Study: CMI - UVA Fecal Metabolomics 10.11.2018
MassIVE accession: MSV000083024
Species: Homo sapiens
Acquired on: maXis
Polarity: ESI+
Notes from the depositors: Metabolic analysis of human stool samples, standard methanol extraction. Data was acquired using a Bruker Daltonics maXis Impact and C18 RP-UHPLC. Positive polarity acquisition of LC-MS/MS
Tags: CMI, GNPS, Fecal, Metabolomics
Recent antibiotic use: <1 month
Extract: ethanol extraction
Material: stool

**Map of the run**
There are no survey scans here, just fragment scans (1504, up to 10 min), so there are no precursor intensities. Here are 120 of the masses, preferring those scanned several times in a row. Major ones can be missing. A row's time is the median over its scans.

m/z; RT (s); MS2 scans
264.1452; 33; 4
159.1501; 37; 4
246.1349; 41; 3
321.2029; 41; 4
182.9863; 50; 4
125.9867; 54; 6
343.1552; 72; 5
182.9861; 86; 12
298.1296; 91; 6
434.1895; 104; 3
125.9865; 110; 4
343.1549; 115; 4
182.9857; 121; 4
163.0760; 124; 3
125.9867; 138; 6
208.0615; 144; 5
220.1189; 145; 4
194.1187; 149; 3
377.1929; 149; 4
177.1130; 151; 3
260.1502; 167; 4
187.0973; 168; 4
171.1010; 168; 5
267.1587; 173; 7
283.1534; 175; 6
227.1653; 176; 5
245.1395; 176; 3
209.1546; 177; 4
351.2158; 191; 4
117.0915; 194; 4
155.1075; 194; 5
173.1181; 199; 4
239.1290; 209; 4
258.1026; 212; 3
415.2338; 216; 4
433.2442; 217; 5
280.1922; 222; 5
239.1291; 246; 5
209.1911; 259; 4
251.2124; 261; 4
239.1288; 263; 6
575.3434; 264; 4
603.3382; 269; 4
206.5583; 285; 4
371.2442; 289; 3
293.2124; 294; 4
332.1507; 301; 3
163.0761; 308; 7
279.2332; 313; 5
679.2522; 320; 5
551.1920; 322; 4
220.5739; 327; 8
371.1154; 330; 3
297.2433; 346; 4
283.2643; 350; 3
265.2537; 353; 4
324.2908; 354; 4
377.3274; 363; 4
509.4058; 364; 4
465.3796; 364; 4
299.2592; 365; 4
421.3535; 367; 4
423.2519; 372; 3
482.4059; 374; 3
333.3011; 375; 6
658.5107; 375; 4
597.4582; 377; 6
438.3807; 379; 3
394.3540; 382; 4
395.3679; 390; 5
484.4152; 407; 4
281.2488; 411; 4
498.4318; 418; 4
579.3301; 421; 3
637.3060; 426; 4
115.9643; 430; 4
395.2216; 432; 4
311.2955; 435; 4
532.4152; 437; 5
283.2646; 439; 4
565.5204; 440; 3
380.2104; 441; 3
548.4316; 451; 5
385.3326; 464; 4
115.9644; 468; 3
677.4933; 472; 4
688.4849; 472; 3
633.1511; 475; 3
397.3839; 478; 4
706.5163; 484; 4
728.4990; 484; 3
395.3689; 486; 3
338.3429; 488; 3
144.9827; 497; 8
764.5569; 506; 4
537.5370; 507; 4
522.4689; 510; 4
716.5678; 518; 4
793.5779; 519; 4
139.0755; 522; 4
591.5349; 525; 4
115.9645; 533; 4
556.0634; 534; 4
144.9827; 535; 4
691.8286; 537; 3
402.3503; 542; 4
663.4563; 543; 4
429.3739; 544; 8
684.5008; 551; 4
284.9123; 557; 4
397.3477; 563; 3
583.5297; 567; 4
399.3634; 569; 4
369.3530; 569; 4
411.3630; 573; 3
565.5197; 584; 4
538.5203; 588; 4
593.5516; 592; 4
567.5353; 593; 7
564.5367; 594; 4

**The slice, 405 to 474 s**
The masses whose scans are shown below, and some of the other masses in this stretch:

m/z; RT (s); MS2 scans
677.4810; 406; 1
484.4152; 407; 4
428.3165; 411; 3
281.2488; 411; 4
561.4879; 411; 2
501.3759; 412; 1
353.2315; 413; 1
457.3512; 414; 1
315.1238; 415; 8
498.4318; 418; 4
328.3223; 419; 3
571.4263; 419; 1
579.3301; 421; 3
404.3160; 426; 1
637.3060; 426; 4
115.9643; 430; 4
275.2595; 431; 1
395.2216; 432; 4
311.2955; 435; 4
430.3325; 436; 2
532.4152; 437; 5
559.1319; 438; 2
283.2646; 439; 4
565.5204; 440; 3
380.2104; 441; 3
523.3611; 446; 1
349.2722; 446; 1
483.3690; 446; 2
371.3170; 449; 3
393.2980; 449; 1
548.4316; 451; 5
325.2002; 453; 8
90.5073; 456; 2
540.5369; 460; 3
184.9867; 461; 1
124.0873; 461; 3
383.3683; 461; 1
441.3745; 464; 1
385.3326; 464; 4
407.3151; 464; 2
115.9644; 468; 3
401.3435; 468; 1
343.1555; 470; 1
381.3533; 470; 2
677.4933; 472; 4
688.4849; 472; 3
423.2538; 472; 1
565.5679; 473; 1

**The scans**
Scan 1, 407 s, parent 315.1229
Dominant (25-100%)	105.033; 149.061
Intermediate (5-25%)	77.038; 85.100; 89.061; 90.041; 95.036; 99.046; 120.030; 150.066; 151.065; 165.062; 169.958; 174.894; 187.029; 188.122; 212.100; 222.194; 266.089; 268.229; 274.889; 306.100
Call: The ion is C18H19O5+. This scan alone may not settle the call. Much of the strong signal is not assigned to this ion.

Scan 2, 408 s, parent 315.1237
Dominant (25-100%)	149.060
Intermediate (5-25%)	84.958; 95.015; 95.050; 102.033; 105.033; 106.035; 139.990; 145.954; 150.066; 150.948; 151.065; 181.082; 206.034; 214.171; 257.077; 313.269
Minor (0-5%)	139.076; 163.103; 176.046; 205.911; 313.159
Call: Ion C18H19O5+, likely [M+H]+ of C18H18O5; structure open.
Assigned peaks:
149.060 C9H9O2+
139.076 C8H11O2+
105.033 C7H5O+
95.050 C6H7O+
Ranked candidates for C18H18O5 [M+H]+:
Diethylene glycol dibenzoate, O=C(OCCOCCOC(=O)c1ccccc1)c1ccccc1 0.32
none of these 0.68

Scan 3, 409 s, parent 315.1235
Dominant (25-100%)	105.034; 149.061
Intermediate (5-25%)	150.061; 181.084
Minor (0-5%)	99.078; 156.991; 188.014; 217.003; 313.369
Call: Ion C18H19O5+, likely [M+H]+ of C18H18O5; structure open. This scan alone may not settle the call.
Assigned peaks:
149.061 C9H9O2+
105.034 C7H5O+
Ranked candidates for C18H18O5 [M+H]+:
Diethylene glycol dibenzoate, O=C(OCCOCCOC(=O)c1ccccc1)c1ccccc1 0.26
none of these 0.74

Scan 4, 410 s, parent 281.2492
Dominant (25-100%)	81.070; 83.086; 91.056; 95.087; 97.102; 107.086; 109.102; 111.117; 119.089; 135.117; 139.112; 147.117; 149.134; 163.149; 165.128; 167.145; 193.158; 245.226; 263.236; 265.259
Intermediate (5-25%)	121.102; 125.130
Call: Ion C18H33O2+, likely [M+H]+ of C18H32O2; structure open.
Assigned peaks:
263.236 C18H31O+ loss of H2O
245.226 C18H29+ loss of 2 H2O
193.158 C13H21O+ loss of C5H12O
165.128 C11H17O+
163.149 C12H19+
147.117 C11H15+
139.112 C9H15O+
135.117 C10H15+
121.102 C9H13+
111.117 C8H15+
109.102 C8H13+
107.086 C8H11+
97.102 C7H13+
95.087 C7H11+
83.086 C6H11+
81.070 C6H9+

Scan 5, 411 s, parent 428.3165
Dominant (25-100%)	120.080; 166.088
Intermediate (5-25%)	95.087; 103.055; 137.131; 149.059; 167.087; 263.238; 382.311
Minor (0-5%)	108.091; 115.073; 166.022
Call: Ion C27H42NO3+, likely [M+H]+ of C27H41NO3; structure open. This scan alone may not settle the call.
Assigned peaks:
382.311 C26H40NO+ loss of CH2O2
263.238 C18H31O+
167.087 C13H11+
149.059 C9H9O2+
120.080 C8H10N+
103.055 C8H7+
95.087 C7H11+

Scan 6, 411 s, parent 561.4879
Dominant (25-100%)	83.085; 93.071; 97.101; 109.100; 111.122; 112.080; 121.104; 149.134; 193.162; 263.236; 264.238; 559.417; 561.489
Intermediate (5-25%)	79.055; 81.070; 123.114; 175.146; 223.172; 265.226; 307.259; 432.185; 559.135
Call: Appears at about the same time as scan 4, and together they fit one molecule, C18H32O2, as [M+H]+ there and [2M+H]+ here. That would make the ion C36H65O4+.

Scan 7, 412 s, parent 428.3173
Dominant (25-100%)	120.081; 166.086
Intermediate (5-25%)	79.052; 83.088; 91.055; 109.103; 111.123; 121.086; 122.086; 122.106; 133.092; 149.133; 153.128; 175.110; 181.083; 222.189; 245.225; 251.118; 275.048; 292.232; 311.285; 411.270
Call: Likely the lipid FA 18:2 amide of phenylalanine (C27H41NO3, [M+H]+).
Assigned peaks:
245.225 C18H29+
166.086 C9H12NO2+
153.128 C10H17O+
149.133 C11H17+
120.081 C8H10N+
91.055 C7H7+

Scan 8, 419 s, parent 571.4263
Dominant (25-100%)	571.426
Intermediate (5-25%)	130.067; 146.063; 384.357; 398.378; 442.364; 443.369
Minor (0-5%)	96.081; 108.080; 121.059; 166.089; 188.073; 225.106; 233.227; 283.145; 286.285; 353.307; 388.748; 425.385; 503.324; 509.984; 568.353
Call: Small ions: 96.081 C6H10N+. Formula: undetermined. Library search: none.

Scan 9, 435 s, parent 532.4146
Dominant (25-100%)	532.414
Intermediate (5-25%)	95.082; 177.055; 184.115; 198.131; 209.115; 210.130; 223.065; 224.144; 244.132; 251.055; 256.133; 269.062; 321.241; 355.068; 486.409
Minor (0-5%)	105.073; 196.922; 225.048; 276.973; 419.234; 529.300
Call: Mass differences fit CH2O2 to 486.409. Formula: undetermined. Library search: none.

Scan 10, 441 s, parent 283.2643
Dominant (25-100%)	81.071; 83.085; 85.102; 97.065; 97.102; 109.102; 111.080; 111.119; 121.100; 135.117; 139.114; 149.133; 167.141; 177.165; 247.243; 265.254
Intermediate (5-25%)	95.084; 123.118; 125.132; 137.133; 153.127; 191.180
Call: The ion is C18H35O2+.
Assigned peaks:
265.254 C18H33O+ loss of H2O
247.243 C18H31+ loss of 2 H2O
153.127 C10H17O+
149.133 C11H17+
137.133 C10H17+
135.117 C10H15+
125.132 C9H17+
123.118 C9H15+
121.100 C9H13+
111.080 C7H11O+
109.102 C8H13+
97.102 C7H13+
97.065 C6H9O+
85.102 C6H13+
83.085 C6H11+
81.071 C6H9+

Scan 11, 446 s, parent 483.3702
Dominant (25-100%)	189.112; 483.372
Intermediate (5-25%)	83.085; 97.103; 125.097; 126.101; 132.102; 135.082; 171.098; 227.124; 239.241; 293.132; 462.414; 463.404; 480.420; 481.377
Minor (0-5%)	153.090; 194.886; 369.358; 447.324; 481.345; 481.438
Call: Ion formula probably C28H51O6+. Another ion of the same compound would help confirm this.

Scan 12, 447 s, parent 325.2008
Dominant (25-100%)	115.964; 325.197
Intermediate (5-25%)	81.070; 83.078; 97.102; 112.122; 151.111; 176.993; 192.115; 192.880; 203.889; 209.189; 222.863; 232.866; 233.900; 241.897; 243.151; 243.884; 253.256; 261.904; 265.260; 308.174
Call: Mass differences fit NH3 to 308.174. Small ions: 97.102 C7H13+, 81.070 C6H9+. Formula: undetermined. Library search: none.

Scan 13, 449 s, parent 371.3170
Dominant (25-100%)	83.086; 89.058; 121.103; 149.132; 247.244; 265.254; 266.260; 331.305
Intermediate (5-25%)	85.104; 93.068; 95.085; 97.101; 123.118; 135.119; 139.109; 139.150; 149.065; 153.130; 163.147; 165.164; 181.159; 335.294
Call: Ion formula probably C22H43O4+.

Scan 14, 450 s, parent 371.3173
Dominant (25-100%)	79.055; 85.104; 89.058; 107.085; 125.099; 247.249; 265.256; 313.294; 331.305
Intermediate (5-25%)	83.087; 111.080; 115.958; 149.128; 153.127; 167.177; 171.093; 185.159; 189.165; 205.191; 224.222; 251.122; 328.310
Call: Ion formula probably C22H43O4+. Much of the strong signal is not assigned to this ion.

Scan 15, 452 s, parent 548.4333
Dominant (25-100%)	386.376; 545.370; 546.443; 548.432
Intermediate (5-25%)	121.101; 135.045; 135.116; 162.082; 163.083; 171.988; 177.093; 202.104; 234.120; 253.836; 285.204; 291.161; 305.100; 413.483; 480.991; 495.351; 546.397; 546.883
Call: Small ions: 121.101 C9H13+. Formula: undetermined. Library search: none.

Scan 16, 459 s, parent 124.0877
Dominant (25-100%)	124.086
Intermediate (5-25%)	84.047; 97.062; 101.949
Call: Ion formula probably C6H10N3+. This scan alone may not settle the call.

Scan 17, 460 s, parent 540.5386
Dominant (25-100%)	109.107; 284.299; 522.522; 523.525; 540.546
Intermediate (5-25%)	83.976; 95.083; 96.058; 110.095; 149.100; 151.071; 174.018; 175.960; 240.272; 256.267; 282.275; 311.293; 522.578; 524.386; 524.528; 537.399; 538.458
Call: A weak lead: Cer 34:0;O2, C34H69NO3, [M+H]+. Much of the strong signal is not assigned to this ion.

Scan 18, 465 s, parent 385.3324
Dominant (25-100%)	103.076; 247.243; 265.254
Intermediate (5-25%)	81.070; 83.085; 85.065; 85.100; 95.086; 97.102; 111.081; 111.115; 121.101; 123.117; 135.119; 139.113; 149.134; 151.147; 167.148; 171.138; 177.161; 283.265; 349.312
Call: Ion C23H45O4+, likely [M+H]+ of C23H44O4; structure open.
Assigned peaks:
349.312 C23H41O2+ loss of 2 H2O
283.265 C18H35O2+
265.254 C18H33O+
171.138 C10H19O2+
149.134 C11H17+
139.113 C9H15O+
123.117 C9H15+
121.101 C9H13+
111.081 C7H11O+
103.076 C5H11O2+
97.102 C7H13+
95.086 C7H11+
85.065 C5H9O+
83.085 C6H11+
81.070 C6H9+
Ranked candidates for C23H44O4 [M+H]+:
9-pentanoyloxyoctadecanoic acid, CCCCCCCCCC(CCCCCCCC(=O)O)OC(=O)CCCC 0.20
12-pentanoyloxyoctadecanoic acid, CCCCCCC(CCCCCCCCCCC(=O)O)OC(=O)CCCC 0.08
12-(3-methylbutanoyloxy)octadecanoic acid, CCCCCCC(CCCCCCCCCCC(=O)O)OC(=O)CC(C)C 0.05
12-(oxan-2-yloxy)octadecanoic acid, CCCCCCC(CCCCCCCCCCC(=O)O)OC1CCCCO1 0.04
none of these 0.63

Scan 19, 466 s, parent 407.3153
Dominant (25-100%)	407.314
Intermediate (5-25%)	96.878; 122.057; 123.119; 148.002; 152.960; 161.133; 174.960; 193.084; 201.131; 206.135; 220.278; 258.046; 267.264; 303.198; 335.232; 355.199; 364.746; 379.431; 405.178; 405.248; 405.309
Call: Comes out with scan 18, and the two masses fit one molecule, C23H44O4, as [M+H]+ there and [M+Na]+ here. That would make the ion C23H44NaO4+.

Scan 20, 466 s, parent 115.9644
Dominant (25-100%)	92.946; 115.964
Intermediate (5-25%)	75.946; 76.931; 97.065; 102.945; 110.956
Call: Reads as inorganic or metal-containing ion.

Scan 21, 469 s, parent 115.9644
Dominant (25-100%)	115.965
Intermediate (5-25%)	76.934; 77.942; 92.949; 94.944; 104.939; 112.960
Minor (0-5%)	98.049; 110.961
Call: Reads as inorganic or metal-containing ion. This scan alone may not settle the call.

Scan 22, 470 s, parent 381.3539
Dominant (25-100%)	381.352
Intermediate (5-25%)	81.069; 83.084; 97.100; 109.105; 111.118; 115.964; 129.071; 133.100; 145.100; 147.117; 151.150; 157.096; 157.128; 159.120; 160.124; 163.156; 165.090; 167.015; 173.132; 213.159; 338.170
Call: Ion formula probably C28H45+.

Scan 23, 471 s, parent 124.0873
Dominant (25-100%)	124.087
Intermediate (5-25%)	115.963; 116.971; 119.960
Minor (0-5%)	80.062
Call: Ion formula probably C6H10N3+.

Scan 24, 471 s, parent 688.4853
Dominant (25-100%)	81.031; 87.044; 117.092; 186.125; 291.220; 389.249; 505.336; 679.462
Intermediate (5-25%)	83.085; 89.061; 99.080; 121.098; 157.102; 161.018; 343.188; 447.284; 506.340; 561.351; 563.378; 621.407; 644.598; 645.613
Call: Small ions: 157.102 C12H13+, 87.044 C4H7O2+, 83.085 C6H11+. Formula: undetermined. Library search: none.

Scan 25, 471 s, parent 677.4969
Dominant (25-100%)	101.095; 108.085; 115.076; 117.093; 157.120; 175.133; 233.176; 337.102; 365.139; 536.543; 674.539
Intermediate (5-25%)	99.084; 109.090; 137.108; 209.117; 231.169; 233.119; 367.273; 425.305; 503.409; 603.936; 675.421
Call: Small ions: 137.108 C8H13N2+, 115.076 C6H11O2+. Formula: undetermined. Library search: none.

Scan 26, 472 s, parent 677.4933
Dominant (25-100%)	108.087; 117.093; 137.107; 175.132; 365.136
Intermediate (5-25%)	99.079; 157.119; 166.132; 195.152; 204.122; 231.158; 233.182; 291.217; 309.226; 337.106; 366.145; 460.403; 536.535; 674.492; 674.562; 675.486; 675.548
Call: Small ions: 137.107 C8H13N2+. Formula: undetermined. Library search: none.

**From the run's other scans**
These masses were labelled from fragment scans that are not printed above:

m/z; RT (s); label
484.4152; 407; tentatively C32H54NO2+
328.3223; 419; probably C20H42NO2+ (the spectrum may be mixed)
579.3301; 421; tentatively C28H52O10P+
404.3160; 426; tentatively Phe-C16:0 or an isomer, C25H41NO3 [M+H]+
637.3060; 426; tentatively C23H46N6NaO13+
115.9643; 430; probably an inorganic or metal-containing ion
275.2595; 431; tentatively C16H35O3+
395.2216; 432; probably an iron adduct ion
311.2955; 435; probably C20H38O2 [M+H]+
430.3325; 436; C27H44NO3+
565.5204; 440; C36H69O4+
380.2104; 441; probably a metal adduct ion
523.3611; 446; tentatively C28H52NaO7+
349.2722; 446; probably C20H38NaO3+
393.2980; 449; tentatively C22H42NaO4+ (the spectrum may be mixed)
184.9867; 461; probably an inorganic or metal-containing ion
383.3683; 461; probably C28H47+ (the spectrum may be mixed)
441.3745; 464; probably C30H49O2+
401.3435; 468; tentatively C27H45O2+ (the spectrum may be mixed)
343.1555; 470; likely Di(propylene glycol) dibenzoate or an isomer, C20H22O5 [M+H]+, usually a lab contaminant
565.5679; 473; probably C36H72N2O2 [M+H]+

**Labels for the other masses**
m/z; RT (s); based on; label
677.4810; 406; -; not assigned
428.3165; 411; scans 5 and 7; likely FA 18:2 amide of phenylalanine, C27H41NO3 [M+H]+
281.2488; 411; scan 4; probably C18H32O2 [M+H]+
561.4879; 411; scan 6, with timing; probably [2M+H]+ of the molecule that gives 281.2488 (C18H32O2)
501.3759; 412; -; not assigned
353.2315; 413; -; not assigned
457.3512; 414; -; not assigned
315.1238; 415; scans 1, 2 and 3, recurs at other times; probably C18H18O5 [M+H]+ (perhaps background, or a peak's tail)
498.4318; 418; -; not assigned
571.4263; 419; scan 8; not assigned
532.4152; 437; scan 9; not assigned
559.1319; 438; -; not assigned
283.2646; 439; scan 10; C18H35O2+
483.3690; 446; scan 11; tentatively C28H51O6+
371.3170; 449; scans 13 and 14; tentatively C22H43O4+
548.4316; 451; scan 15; not assigned
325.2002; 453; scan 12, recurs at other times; not assigned (perhaps background, or a peak's tail)
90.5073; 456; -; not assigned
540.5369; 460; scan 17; tentatively Cer 34:0;O2, C34H69NO3 [M+H]+ (the spectrum may be mixed)
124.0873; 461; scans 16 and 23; tentatively C6H10N3+
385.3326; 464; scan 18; probably C23H44O4 [M+H]+
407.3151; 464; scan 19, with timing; probably [M+Na]+ of the molecule that gives 385.3326 (C23H44O4)
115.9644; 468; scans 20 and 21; probably an inorganic or metal-containing ion
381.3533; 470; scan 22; tentatively C28H45+
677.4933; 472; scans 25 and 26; not assigned
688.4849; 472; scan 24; not assigned
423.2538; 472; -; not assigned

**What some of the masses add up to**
- At 411 s, 2 masses probably come from one molecule, C18H32O2: 281.2488 [M+H]+ and 561.4879 [2M+H]+.
- At 464 s, 2 masses probably come from one molecule, C23H44O4: 385.3326 [M+H]+ and 407.3151 [M+Na]+.